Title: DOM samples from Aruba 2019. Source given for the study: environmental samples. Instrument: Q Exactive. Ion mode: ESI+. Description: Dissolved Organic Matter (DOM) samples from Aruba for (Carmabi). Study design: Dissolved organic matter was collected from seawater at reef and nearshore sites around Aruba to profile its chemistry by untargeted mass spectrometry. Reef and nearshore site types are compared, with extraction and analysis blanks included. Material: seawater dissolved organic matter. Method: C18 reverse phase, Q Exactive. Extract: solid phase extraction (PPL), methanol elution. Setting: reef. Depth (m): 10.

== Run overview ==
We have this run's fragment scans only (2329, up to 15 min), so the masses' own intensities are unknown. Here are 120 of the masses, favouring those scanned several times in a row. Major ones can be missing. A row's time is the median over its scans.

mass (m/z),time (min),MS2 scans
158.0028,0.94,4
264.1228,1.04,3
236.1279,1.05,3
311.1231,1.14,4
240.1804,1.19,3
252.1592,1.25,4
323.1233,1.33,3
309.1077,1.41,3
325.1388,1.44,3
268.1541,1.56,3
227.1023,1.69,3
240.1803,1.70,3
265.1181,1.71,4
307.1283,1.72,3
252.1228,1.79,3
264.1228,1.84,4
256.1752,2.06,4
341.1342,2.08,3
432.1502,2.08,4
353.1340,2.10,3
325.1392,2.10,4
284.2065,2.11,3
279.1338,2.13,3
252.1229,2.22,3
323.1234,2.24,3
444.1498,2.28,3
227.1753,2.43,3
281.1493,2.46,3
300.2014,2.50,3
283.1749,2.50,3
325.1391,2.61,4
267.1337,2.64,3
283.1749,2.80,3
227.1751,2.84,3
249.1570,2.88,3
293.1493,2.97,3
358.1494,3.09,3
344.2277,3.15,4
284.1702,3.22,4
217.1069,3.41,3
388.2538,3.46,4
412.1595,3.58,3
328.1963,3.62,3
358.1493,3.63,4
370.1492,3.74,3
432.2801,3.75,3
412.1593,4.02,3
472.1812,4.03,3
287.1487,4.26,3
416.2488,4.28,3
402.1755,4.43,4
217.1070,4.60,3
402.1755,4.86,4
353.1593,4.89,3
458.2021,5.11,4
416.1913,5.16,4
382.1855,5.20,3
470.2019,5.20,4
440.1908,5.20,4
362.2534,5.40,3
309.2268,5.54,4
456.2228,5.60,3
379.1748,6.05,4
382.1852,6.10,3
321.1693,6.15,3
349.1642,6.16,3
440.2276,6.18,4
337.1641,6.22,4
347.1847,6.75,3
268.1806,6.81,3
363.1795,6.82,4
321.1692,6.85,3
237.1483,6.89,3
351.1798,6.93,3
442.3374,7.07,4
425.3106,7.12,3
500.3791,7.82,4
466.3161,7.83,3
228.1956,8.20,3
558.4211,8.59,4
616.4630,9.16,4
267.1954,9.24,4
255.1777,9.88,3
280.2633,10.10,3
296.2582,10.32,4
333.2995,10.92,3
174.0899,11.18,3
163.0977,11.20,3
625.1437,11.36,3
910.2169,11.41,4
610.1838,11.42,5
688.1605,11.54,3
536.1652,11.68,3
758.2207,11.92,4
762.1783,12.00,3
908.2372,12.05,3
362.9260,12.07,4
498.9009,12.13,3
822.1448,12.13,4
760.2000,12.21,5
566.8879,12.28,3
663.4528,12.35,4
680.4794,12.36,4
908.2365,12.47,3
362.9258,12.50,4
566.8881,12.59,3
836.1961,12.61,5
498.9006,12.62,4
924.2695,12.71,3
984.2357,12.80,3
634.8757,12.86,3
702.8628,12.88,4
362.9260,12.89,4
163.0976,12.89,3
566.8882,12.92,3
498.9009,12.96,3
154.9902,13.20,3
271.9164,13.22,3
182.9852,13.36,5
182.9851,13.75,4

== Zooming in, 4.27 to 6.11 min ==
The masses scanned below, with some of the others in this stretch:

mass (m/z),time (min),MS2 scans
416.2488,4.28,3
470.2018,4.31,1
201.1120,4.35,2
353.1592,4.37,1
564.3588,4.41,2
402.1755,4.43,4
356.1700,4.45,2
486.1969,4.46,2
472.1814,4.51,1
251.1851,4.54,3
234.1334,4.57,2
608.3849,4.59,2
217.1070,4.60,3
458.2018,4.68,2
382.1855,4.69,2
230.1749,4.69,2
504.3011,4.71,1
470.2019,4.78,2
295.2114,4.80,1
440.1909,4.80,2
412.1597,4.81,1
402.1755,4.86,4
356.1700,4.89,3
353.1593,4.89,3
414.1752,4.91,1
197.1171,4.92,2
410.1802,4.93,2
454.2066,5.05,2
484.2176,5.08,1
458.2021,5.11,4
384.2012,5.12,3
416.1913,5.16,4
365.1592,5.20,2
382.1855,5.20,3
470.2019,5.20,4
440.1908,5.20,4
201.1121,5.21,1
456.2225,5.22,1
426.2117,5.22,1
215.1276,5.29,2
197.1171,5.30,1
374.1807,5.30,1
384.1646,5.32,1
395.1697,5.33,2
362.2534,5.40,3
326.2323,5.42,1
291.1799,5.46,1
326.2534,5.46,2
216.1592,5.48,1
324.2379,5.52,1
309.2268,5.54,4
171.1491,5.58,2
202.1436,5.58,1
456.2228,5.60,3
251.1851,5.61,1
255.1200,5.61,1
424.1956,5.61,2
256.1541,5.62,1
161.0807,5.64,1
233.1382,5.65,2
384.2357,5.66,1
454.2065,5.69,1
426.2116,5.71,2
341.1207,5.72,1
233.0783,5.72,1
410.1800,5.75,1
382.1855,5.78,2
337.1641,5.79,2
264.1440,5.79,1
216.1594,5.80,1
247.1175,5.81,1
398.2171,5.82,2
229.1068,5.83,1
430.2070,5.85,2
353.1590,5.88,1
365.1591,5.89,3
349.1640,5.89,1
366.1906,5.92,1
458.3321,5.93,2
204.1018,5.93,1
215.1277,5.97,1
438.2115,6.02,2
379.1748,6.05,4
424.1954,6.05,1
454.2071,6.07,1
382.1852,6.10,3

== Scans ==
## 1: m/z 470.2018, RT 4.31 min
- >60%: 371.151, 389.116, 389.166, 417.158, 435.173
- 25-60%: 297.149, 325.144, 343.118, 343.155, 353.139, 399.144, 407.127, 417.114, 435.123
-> Likely formula C22H28O10 ([M+NH4]+, ion C22H32NO10+).

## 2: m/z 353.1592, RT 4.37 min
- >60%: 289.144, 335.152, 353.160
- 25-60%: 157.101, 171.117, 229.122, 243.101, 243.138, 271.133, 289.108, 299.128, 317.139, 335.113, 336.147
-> Likely formula C18H24O7 ([M+H]+, ion C18H25O7+). Estimated probability 0.97.
Assigned peaks: 353.160: C18H25O7+ precursor | 317.139: C18H21O5+ loss of 2 H2O | 299.128: C18H19O4+ loss of 3 H2O | 289.144: C17H21O4+ loss of CH2O2 + H2O | 289.108: C16H17O5+ | 271.133: C17H19O3+ | 243.138: C16H19O2+ loss of C2H6O5 | 243.101: C15H15O3+ | 229.122: C15H17O2+ loss of C3H8O5 | 171.117: C13H15+ loss of C5H10O7 | 157.101: C12H13+ loss of C6H12O7

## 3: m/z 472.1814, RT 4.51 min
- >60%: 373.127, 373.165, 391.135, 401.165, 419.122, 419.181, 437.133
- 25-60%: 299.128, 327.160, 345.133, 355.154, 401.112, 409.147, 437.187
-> Composition C21H30NO11+; not identified further. Estimated probability 0.98.
Assigned peaks: 419.181: C18H29NO10+• | 345.133: C19H21O6+ | 327.160: C20H23O4+ | 299.128: C18H19O4+

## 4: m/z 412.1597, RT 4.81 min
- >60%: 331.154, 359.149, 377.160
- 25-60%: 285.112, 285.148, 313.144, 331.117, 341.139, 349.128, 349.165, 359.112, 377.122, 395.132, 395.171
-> Likely formula C19H22O9 ([M+NH4]+, ion C19H26NO9+).

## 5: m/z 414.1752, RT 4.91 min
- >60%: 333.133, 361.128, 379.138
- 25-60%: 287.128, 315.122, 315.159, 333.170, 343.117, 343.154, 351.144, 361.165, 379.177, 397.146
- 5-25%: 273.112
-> Likely formula C19H24O9 ([M+NH4]+, ion C19H28NO9+). Estimated probability 0.96.
Assigned peaks: 361.128: C19H21O7+ loss of 2 H2O + NH3 | 351.144: C18H23O7+ loss of CH5NO2 | 343.117: C19H19O6+ | 333.133: C18H21O6+ | 315.122: C18H19O5+ | 287.128: C17H19O4+ | 273.112: C16H17O4+

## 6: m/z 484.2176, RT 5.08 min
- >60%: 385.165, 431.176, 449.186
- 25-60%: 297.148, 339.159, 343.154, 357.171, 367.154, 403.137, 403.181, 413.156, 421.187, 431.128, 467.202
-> Composition C23H34NO10+; not identified further. Estimated probability 0.95.
Assigned peaks: 421.187: C22H29O8+ loss of CH5NO2 | 385.165: C22H25O6+ | 367.154: C22H23O5+ | 357.171: C21H25O5+ | 343.154: C20H23O5+ | 339.159: C21H23O4+

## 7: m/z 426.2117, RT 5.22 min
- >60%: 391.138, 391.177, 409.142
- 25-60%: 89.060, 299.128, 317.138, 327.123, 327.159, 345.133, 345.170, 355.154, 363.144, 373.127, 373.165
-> Likely formula C21H28O8 ([M+NH4]+, ion C21H32NO8+). Estimated probability 0.94.
Assigned peaks: 391.177: C21H27O7+ loss of H2O + NH3 | 373.165: C21H25O6+ loss of 2 H2O + NH3 | 363.144: C19H23O7+ | 355.154: C21H23O5+ | 345.170: C20H25O5+ | 345.133: C19H21O6+ | 327.159: C20H23O4+ | 327.123: C19H19O5+ | 317.138: C18H21O5+ | 299.128: C18H19O4+ | 89.060: C4H9O2+

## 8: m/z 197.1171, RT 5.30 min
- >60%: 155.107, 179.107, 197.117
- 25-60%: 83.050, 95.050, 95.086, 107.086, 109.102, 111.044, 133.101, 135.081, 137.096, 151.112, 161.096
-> Tentatively Loliolide, CC1(C)CC(O)CC2(C)OC(=O)C=C12 (C11H16O3, [M+H]+). Estimated probability 0.52.
Possible structures for C11H16O3 [M+H]+ (probability): Loliolide, CC1(C)CC(O)CC2(C)OC(=O)C=C12: 0.52 | 2-acetyl-4,4,6-trimethylcyclohexane-1,3-dione, CC(=O)C1C(=O)C(C)CC(C)(C)C1=O: 0.03 | not listed: 0.45
Assigned peaks: 197.117: C11H17O3+ precursor | 179.107: C11H15O2+ loss of H2O | 161.096: C11H13O+ loss of 2 H2O | 155.107: C9H15O2+ loss of C2H2O | 151.112: C10H15O+ loss of CH2O2 | 137.096: C9H13O+ loss of C2H4O2 | 135.081: C9H11O+ loss of C2H6O2 | 133.101: C10H13+ loss of CH2O2 + H2O | 111.044: C6H7O2+ loss of C5H10O | 109.102: C8H13+ loss of C3H4O3 | 107.086: C8H11+ loss of C3H6O3 | 95.086: C7H11+ loss of C4H6O3 | 95.050: C6H7O+ loss of C5H10O2 | 83.050: C5H7O+ loss of C6H10O2

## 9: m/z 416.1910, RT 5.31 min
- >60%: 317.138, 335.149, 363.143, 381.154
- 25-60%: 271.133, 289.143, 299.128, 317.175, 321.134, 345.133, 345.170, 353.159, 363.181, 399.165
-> Likely formula C19H26O9 ([M+NH4]+, ion C19H30NO9+). Estimated probability 0.88.
Assigned peaks: 399.165: C19H27O9+ loss of NH3 | 381.154: C19H25O8+ loss of H2O + NH3 | 363.143: C19H23O7+ loss of 2 H2O + NH3 | 353.159: C18H25O7+ loss of CH5NO2 | 345.133: C19H21O6+ | 335.149: C18H23O6+ | 321.134: C17H21O6+ | 317.138: C18H21O5+ | 299.128: C18H19O4+ | 289.143: C17H21O4+ | 271.133: C17H19O3+

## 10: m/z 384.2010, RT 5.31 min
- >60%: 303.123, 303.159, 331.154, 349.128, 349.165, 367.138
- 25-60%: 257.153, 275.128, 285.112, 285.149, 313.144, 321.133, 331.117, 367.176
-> Likely formula C19H26O7 ([M+NH4]+, ion C19H30NO7+). Estimated probability 0.98.
Assigned peaks: 367.176: C19H27O7+ loss of NH3 | 349.165: C19H25O6+ loss of H2O + NH3 | 331.154: C19H23O5+ loss of 2 H2O + NH3 | 321.133: C17H21O6+ | 313.144: C19H21O4+ | 303.159: C18H23O4+ | 303.123: C17H19O5+ | 285.149: C18H21O3+ | 285.112: C17H17O4+ | 275.128: C16H19O4+ | 257.153: C17H21O2+

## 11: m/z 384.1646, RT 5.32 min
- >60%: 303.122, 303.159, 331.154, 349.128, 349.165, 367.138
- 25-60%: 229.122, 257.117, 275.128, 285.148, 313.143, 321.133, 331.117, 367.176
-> Likely formula C18H22O8 ([M+NH4]+, ion C18H26NO8+). Estimated probability 0.94.
Assigned peaks: 367.138: C18H23O8+ loss of NH3 | 349.128: C18H21O7+ loss of H2O + NH3 | 331.117: C18H19O6+ loss of 2 H2O + NH3 | 321.133: C17H21O6+ loss of CH5NO2 | 303.122: C17H19O5+ | 275.128: C16H19O4+ loss of C2H7NO4 | 257.117: C16H17O3+ | 229.122: C15H17O2+ loss of C3H9NO6

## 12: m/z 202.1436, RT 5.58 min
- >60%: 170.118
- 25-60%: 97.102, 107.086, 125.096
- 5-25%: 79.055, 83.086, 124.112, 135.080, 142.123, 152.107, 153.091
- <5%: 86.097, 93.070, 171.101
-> Likely formula C10H19NO3 ([M+H]+, ion C10H20NO3+). Estimated probability 0.99. Likely class: Fatty Acyls.
Possible structures for C10H19NO3 [M+H]+ (probability): methyl 9-amino-9-oxononanoate, COC(=O)CCCCCCCC(N)=O: 0.42 | 10-amino-10-oxodecanoic acid, NC(=O)CCCCCCCCC(=O)O: 0.03 | 8-amino-3,6-dimethyl-8-oxooctanoic acid, CC(CCC(C)CC(=O)O)CC(N)=O: 0.03 | not listed: 0.52
Assigned peaks: 171.101: C9H15O3+ loss of CH5N | 170.118: C9H16NO2+ loss of CH4O | 153.091: C9H13O2+ | 152.107: C9H14NO+ | 142.123: C8H16NO+ loss of C2H4O2 | 135.080: C9H11O+ | 125.096: C8H13O+ loss of C2H7NO2 | 124.112: C8H14N+ loss of C2H6O3 | 107.086: C8H11+ | 97.102: C7H13+ loss of C3H7NO3 | 93.070: C7H9+ | 86.097: C5H12N+ loss of C5H8O3 | 83.086: C6H11+ loss of C4H9NO3 | 79.055: C6H7+

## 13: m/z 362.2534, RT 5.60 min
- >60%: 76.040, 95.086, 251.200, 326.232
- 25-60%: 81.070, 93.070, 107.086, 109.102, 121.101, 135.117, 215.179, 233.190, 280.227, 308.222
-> Likely formula C18H35NO6 ([M+H]+, ion C18H36NO6+). Estimated probability 0.97. Likely class: Carboxylic acids and derivatives.
Possible structures for C18H35NO6 [M+H]+ (probability): O=C(O)CNC(=O)CCCCCCCC(O)C(O)CCCCCCO (in silico): 0.16 | not listed: 0.84
Assigned peaks: 326.232: C18H32NO4+ loss of 2 H2O | 308.222: C18H30NO3+ loss of 3 H2O | 280.227: C17H30NO2+ | 251.200: C16H27O2+ | 233.190: C16H25O+ | 215.179: C16H23+ | 135.117: C10H15+ | 121.101: C9H13+ | 109.102: C8H13+ | 107.086: C8H11+ | 95.086: C7H11+ | 93.070: C7H9+ | 81.070: C6H9+ | 76.040: C2H6NO2+

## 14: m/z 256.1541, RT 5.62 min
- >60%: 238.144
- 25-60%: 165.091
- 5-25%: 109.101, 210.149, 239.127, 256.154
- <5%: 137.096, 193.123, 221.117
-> Composition C13H22NO4+; not identified further. Estimated probability 0.97.
Assigned peaks: 256.154: C13H22NO4+ precursor | 239.127: C13H19O4+ loss of NH3 | 238.144: C13H20NO3+ loss of H2O | 210.149: C12H20NO2+ loss of CH2O2 | 193.123: C12H17O2+ loss of CH5NO2 | 165.091: C10H13O2+ loss of C3H9NO2 | 137.096: C9H13O+ loss of C4H9NO3 | 109.101: C8H13+ loss of C5H9NO4

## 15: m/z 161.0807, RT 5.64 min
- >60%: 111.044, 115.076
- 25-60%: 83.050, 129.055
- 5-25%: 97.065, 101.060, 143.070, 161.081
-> Composition C7H13O4+; not identified further. Estimated probability 1.00.
Assigned peaks: 161.081: C7H13O4+ precursor | 143.070: C7H11O3+ loss of H2O | 129.055: C6H9O3+ loss of CH4O | 115.076: C6H11O2+ loss of CH2O2 | 111.044: C6H7O2+ | 101.060: C5H9O2+ loss of C2H4O2 | 97.065: C6H9O+ loss of CH2O2 + H2O | 83.050: C5H7O+ loss of C2H6O3

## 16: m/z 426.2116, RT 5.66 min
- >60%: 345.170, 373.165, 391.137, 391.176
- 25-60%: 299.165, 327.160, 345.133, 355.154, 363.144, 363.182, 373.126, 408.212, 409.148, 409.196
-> Likely formula C21H28O8 ([M+NH4]+, ion C21H32NO8+). Estimated probability 0.94.
Assigned peaks: 391.176: C21H27O7+ loss of H2O + NH3 | 373.165: C21H25O6+ loss of 2 H2O + NH3 | 363.182: C20H27O6+ loss of CH5NO2 | 363.144: C19H23O7+ | 355.154: C21H23O5+ | 345.170: C20H25O5+ | 345.133: C19H21O6+ | 327.160: C20H23O4+ | 299.165: C19H23O3+

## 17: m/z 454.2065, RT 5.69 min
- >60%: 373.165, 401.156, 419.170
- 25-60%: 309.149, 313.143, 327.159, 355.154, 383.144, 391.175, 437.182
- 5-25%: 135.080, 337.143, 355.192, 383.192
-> Likely formula C22H28O9 ([M+NH4]+, ion C22H32NO9+). Estimated probability 0.96.
Assigned peaks: 437.182: C22H29O9+ loss of NH3 | 419.170: C22H27O8+ loss of H2O + NH3 | 391.175: C21H27O7+ loss of CH5NO2 | 373.165: C21H25O6+ | 355.154: C21H23O5+ | 327.159: C20H23O4+ | 313.143: C19H21O4+ | 309.149: C20H21O3+ | 135.080: C9H11O+

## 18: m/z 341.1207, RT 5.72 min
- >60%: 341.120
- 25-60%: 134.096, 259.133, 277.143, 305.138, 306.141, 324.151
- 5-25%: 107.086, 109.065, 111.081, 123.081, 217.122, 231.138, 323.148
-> Likely formula C14H22O8 ([M+Na]+, ion C14H22NaO8+). Another ion of the same compound would help confirm this. Estimated probability 0.85.
Assigned peaks: 341.120: C14H22NaO8+ precursor | 123.081: C8H11O+ | 111.081: C7H11O+ | 109.065: C7H9O+ | 107.086: C8H11+

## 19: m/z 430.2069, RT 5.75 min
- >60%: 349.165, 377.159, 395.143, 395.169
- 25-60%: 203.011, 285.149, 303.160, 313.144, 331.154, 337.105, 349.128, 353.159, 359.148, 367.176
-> Composition C20H32NO9+; not identified further. Estimated probability 0.94.
Assigned peaks: 377.159: C20H25O7+ loss of 2 H2O + NH3 | 367.176: C19H27O7+ loss of CH5NO2 | 353.159: C18H25O7+ loss of C2H7NO2 | 349.165: C19H25O6+ | 349.128: C18H21O7+ | 331.154: C19H23O5+ | 313.144: C19H21O4+ | 303.160: C18H23O4+ | 285.149: C18H21O3+

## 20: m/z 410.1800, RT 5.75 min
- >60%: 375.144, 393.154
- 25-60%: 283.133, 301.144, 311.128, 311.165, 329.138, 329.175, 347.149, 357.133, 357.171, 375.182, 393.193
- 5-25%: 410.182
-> Likely formula C20H24O8 ([M+NH4]+, ion C20H28NO8+). Estimated probability 0.94.
Assigned peaks: 410.182: C20H28NO8+ precursor | 393.154: C20H25O8+ loss of NH3 | 375.144: C20H23O7+ loss of H2O + NH3 | 357.133: C20H21O6+ loss of 2 H2O + NH3 | 347.149: C19H23O6+ loss of CH5NO2 | 329.138: C19H21O5+ | 311.128: C19H19O4+ | 301.144: C18H21O4+ loss of C2H7NO4 | 283.133: C18H19O3+

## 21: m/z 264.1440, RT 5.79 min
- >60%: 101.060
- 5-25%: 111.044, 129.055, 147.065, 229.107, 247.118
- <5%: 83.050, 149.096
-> Composition C11H22NO6+; not identified further. Estimated probability 1.00.
Assigned peaks: 247.118: C11H19O6+ loss of NH3 | 229.107: C11H17O5+ loss of H2O + NH3 | 147.065: C6H11O4+ loss of C5H11NO2 | 129.055: C6H9O3+ loss of C5H13NO3 | 111.044: C6H7O2+ | 101.060: C5H9O2+ loss of C6H13NO4

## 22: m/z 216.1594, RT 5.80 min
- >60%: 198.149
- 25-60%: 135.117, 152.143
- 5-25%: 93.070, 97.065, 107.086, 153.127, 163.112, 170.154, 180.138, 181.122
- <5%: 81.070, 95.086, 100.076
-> Level 3: related to the [M+H]+ ion of a known compound, CCCC(C)CC(CN)CC(=O)O, with +CO (+27.9949 Da). Formula C11H21NO3, [M+H]+. The scaffold is a hypothesis.
Assigned peaks: 198.149: C11H20NO2+ loss of H2O | 181.122: C11H17O2+ loss of H2O + NH3 | 180.138: C11H18NO+ loss of 2 H2O | 170.154: C10H20NO+ loss of CH2O2 | 163.112: C11H15O+ loss of 2 H2O + NH3 | 153.127: C10H17O+ loss of CH5NO2 | 152.143: C10H18N+ loss of CH2O2 + H2O | 135.117: C10H15+ | 107.086: C8H11+ | 100.076: C5H10NO+ loss of C6H12O2 | 97.065: C6H9O+ loss of C5H13NO2 | 95.086: C7H11+ loss of C4H11NO3 | 93.070: C7H9+ | 81.070: C6H9+ loss of C5H13NO3

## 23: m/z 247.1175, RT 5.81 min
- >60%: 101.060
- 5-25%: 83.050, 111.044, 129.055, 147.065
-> Best ion formula, uncertain: C11H19O6+. Estimated probability 0.67.
Assigned peaks: 147.065: C6H11O4+ loss of C5H8O2 | 129.055: C6H9O3+ loss of C5H10O3 | 111.044: C6H7O2+ loss of C5H12O4 | 101.060: C5H9O2+ loss of C6H10O4 | 83.050: C5H7O+ loss of C6H12O5

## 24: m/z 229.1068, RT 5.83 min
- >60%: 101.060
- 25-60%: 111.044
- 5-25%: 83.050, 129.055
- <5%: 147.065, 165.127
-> Composition C11H17O5+; not identified further. Estimated probability 1.00.
Assigned peaks: 129.055: C6H9O3+ loss of C5H8O2 | 111.044: C6H7O2+ loss of C5H10O3 | 101.060: C5H9O2+ loss of C6H8O3 | 83.050: C5H7O+ loss of C6H10O4

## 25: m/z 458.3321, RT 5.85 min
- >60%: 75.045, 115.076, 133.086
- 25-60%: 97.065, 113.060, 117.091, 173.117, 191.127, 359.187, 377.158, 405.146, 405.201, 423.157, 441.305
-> Likely formula C21H44O9 ([M+NH4]+, ion C21H48NO9+). Estimated probability 0.96.
Assigned peaks: 441.305: C21H45O9+ loss of NH3 | 191.127: C9H19O4+ | 173.117: C9H17O3+ | 133.086: C6H13O3+ | 117.091: C6H13O2+ | 115.076: C6H11O2+ | 113.060: C6H9O2+ | 97.065: C6H9O+ | 75.045: C3H7O2+

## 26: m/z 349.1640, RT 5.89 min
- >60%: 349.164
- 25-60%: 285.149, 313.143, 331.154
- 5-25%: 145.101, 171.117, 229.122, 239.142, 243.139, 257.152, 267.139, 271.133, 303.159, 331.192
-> Composition C19H25O6+; not identified further. Estimated probability 1.00.
Assigned peaks: 349.164: C19H25O6+ precursor | 331.154: C19H23O5+ loss of H2O | 313.143: C19H21O4+ loss of 2 H2O | 303.159: C18H23O4+ loss of CH2O2 | 285.149: C18H21O3+ loss of CH2O2 + H2O | 271.133: C17H19O3+ loss of C2H6O3 | 267.139: C18H19O2+ | 243.139: C16H19O2+ loss of C3H6O4 | 229.122: C15H17O2+ loss of C4H8O4 | 171.117: C13H15+ loss of C6H10O6 | 145.101: C11H13+

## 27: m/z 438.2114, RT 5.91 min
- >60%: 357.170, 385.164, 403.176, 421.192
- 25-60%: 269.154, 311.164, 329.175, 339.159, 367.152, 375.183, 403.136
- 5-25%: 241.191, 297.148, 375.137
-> Likely formula C22H28O8 ([M+NH4]+, ion C22H32NO8+). Estimated probability 0.93.
Assigned peaks: 403.176: C22H27O7+ loss of H2O + NH3 | 357.170: C21H25O5+ | 339.159: C21H23O4+ | 329.175: C20H25O4+ loss of C2H7NO4 | 311.164: C20H23O3+ | 297.148: C19H21O3+ | 269.154: C18H21O2+ loss of C4H11NO6

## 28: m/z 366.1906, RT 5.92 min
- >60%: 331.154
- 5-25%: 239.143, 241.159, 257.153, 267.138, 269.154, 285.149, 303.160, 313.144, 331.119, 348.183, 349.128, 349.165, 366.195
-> Composition C19H28NO6+; not identified further. Estimated probability 1.00.
Assigned peaks: 366.195: C19H28NO6+ precursor | 349.165: C19H25O6+ loss of NH3 | 331.154: C19H23O5+ loss of H2O + NH3 | 313.144: C19H21O4+ loss of 2 H2O + NH3 | 303.160: C18H23O4+ loss of CH5NO2 | 285.149: C18H21O3+ | 269.154: C18H21O2+ | 267.138: C18H19O2+ | 257.153: C17H21O2+ loss of C2H7NO4 | 241.159: C17H21O+ loss of C2H7NO5 | 239.143: C17H19O+

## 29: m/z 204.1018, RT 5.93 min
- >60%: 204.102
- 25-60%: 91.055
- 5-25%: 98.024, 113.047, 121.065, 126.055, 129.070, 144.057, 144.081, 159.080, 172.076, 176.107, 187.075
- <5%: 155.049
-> Composition C12H14NO2+; not identified further. Estimated probability 1.00.
Assigned peaks: 204.102: C12H14NO2+ precursor | 187.075: C12H11O2+ loss of NH3 | 176.107: C11H14NO+ loss of CO | 172.076: C11H10NO+ loss of CH4O | 159.080: C11H11O+ loss of CH3NO | 155.049: C11H7O+ | 144.081: C10H10N+ loss of C2H4O2 | 144.057: C10H8O+• | 129.070: C10H9+ loss of C2H5NO2 | 126.055: C6H8NO2+ loss of C6H6 | 121.065: C8H9O+ loss of C4H5NO | 98.024: C4H4NO2+ loss of C8H10 | 91.055: C7H7+ loss of C5H7NO2

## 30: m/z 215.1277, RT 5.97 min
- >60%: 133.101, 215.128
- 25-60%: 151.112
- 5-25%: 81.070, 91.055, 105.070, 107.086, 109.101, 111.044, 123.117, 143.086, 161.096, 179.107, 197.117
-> [M+H]+ of C11H18O4. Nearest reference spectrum 2-Undecenedioic acid, O=C(O)C=CCCCCCCCC(=O)O; the fit is partial, so an isomer is as likely.
Assigned peaks: 215.128: C11H19O4+ precursor | 151.112: C10H15O+ loss of CH2O2 + H2O | 133.101: C10H13+ | 123.117: C9H15+ loss of C2H4O4 | 109.101: C8H13+ loss of C3H6O4 | 107.086: C8H11+ loss of C3H8O4 | 105.070: C8H9+ | 91.055: C7H7+ | 81.070: C6H9+ loss of C5H10O4

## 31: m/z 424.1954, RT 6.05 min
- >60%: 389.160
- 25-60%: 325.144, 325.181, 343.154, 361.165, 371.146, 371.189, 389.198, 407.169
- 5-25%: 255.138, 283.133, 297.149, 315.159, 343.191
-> Likely formula C21H26O8 ([M+NH4]+, ion C21H30NO8+). Estimated probability 0.91.
Assigned peaks: 389.160: C21H25O7+ loss of H2O + NH3 | 361.165: C20H25O6+ loss of CH5NO2 | 343.154: C20H23O5+ | 325.144: C20H21O4+ | 315.159: C19H23O4+ loss of C2H7NO4 | 297.149: C19H21O3+ | 283.133: C18H19O3+ | 255.138: C17H19O2+ loss of C4H11NO6

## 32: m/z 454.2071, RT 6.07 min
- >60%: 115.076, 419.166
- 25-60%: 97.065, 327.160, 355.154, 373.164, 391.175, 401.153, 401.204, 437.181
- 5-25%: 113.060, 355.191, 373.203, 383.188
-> Composition C22H32NO9+; not identified further. Estimated probability 0.93.
Assigned peaks: 437.181: C22H29O9+ loss of NH3 | 401.204: C19H31NO8+• | 391.175: C21H27O7+ loss of CH5NO2 | 373.164: C21H25O6+ | 355.154: C21H23O5+ | 327.160: C20H23O4+ | 115.076: C6H11O2+ | 113.060: C6H9O2+ | 97.065: C6H9O+

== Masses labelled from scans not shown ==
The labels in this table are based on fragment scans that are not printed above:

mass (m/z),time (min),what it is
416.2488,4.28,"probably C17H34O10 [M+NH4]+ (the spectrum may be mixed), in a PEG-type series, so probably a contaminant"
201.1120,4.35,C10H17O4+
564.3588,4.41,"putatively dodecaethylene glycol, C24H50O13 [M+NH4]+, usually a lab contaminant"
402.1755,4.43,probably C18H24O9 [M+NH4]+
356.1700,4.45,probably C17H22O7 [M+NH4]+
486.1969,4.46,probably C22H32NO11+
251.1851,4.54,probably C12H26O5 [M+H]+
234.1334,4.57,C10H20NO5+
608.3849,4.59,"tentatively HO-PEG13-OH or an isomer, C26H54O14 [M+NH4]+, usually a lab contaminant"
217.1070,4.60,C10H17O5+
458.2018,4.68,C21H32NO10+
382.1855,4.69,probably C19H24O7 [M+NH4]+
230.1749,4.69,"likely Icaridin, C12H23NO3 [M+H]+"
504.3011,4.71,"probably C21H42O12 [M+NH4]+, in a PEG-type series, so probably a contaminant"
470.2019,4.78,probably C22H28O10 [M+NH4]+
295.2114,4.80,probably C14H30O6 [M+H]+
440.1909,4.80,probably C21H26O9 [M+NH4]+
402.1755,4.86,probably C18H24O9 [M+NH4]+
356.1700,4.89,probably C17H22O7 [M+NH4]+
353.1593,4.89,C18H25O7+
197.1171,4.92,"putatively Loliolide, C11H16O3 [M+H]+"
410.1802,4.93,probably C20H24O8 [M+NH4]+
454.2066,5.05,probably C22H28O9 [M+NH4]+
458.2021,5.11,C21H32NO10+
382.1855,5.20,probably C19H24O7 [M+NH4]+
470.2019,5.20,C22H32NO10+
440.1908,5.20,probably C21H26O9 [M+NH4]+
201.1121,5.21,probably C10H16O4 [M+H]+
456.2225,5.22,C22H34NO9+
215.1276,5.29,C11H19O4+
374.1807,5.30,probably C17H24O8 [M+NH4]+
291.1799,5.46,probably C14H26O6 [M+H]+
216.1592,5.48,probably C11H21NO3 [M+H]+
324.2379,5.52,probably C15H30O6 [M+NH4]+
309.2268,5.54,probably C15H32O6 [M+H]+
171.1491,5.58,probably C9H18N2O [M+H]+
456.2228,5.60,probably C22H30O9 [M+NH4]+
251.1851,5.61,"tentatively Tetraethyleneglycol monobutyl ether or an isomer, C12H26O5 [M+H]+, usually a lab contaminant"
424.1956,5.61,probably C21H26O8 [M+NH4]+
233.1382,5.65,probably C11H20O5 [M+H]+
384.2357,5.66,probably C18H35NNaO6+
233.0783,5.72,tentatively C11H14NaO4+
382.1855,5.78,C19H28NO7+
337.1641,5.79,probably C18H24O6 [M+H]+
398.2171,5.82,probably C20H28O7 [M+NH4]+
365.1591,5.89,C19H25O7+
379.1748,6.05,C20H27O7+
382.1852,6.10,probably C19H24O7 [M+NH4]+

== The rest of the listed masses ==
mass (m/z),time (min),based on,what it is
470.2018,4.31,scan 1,probably C22H28O10 [M+NH4]+
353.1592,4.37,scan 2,probably C18H24O7 [M+H]+
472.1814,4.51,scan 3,C21H30NO11+
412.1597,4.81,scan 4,probably C19H22O9 [M+NH4]+
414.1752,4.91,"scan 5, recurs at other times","probably C19H24O9 [M+NH4]+ (perhaps background, or a peak's tail)"
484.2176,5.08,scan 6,C23H34NO10+
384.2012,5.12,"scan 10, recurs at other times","probably C19H26O7 [M+NH4]+ (perhaps background, or a peak's tail)"
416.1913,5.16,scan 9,probably C19H26O9 [M+NH4]+
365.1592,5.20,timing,probably [M+H]+ of the molecule that gives 382.1855 (C19H24O7)
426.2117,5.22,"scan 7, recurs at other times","probably C21H28O8 [M+NH4]+ (perhaps background, or a peak's tail)"
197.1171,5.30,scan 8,"tentatively Loliolide, C11H16O3 [M+H]+"
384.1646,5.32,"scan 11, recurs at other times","probably C18H22O8 [M+NH4]+ (perhaps background, or a peak's tail)"
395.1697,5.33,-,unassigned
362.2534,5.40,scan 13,probably C18H35NO6 [M+H]+
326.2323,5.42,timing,probably [M+H-2H2O]+ of the molecule that gives 362.2534 (C18H35NO6)
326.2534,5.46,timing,probably [M+NH4]+ of the molecule that gives 309.2268 (C15H32O6)
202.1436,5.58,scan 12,probably C10H19NO3 [M+H]+
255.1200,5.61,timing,probably [M+Na]+ of the molecule that gives 233.1382 (C11H20O5)
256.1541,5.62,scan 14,C13H22NO4+
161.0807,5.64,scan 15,C7H13O4+
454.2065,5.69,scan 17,probably C22H28O9 [M+NH4]+
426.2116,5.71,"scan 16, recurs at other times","probably C21H28O8 [M+NH4]+ (perhaps background, or a peak's tail)"
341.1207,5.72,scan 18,probably C14H22O8 [M+Na]+
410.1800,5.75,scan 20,probably C20H24O8 [M+NH4]+
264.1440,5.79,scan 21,C11H22NO6+
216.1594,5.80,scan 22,probably C11H21NO3 [M+H]+
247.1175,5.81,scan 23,tentatively C11H19O6+
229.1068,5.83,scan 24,C11H17O5+
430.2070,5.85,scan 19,C20H32NO9+
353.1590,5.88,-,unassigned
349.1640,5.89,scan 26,C19H25O6+
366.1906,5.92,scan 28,C19H28NO6+
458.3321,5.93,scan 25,probably C21H44O9 [M+NH4]+
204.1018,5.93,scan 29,C12H14NO2+
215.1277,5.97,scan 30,"tentatively 2-Undecenedioic acid or an isomer, C11H18O4 [M+H]+"
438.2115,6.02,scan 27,probably C22H28O8 [M+NH4]+
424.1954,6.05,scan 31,probably C21H26O8 [M+NH4]+
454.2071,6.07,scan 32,C22H32NO9+

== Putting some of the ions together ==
- At 5.20 min, 2 masses probably come from one molecule, C19H24O7: 382.1855 [M+NH4]+ and 365.1592 [M+H]+.
- At 5.40 min, 2 masses probably come from one molecule, C18H35NO6: 362.2534 [M+H]+ and 326.2323 [M+H-2H2O]+.
- At 5.54 min, 2 masses probably come from one molecule, C15H32O6: 309.2268 [M+H]+ and 326.2534 [M+NH4]+.
- At 5.65 min, 2 masses probably come from one molecule, C11H20O5: 233.1382 [M+H]+ and 255.1200 [M+Na]+.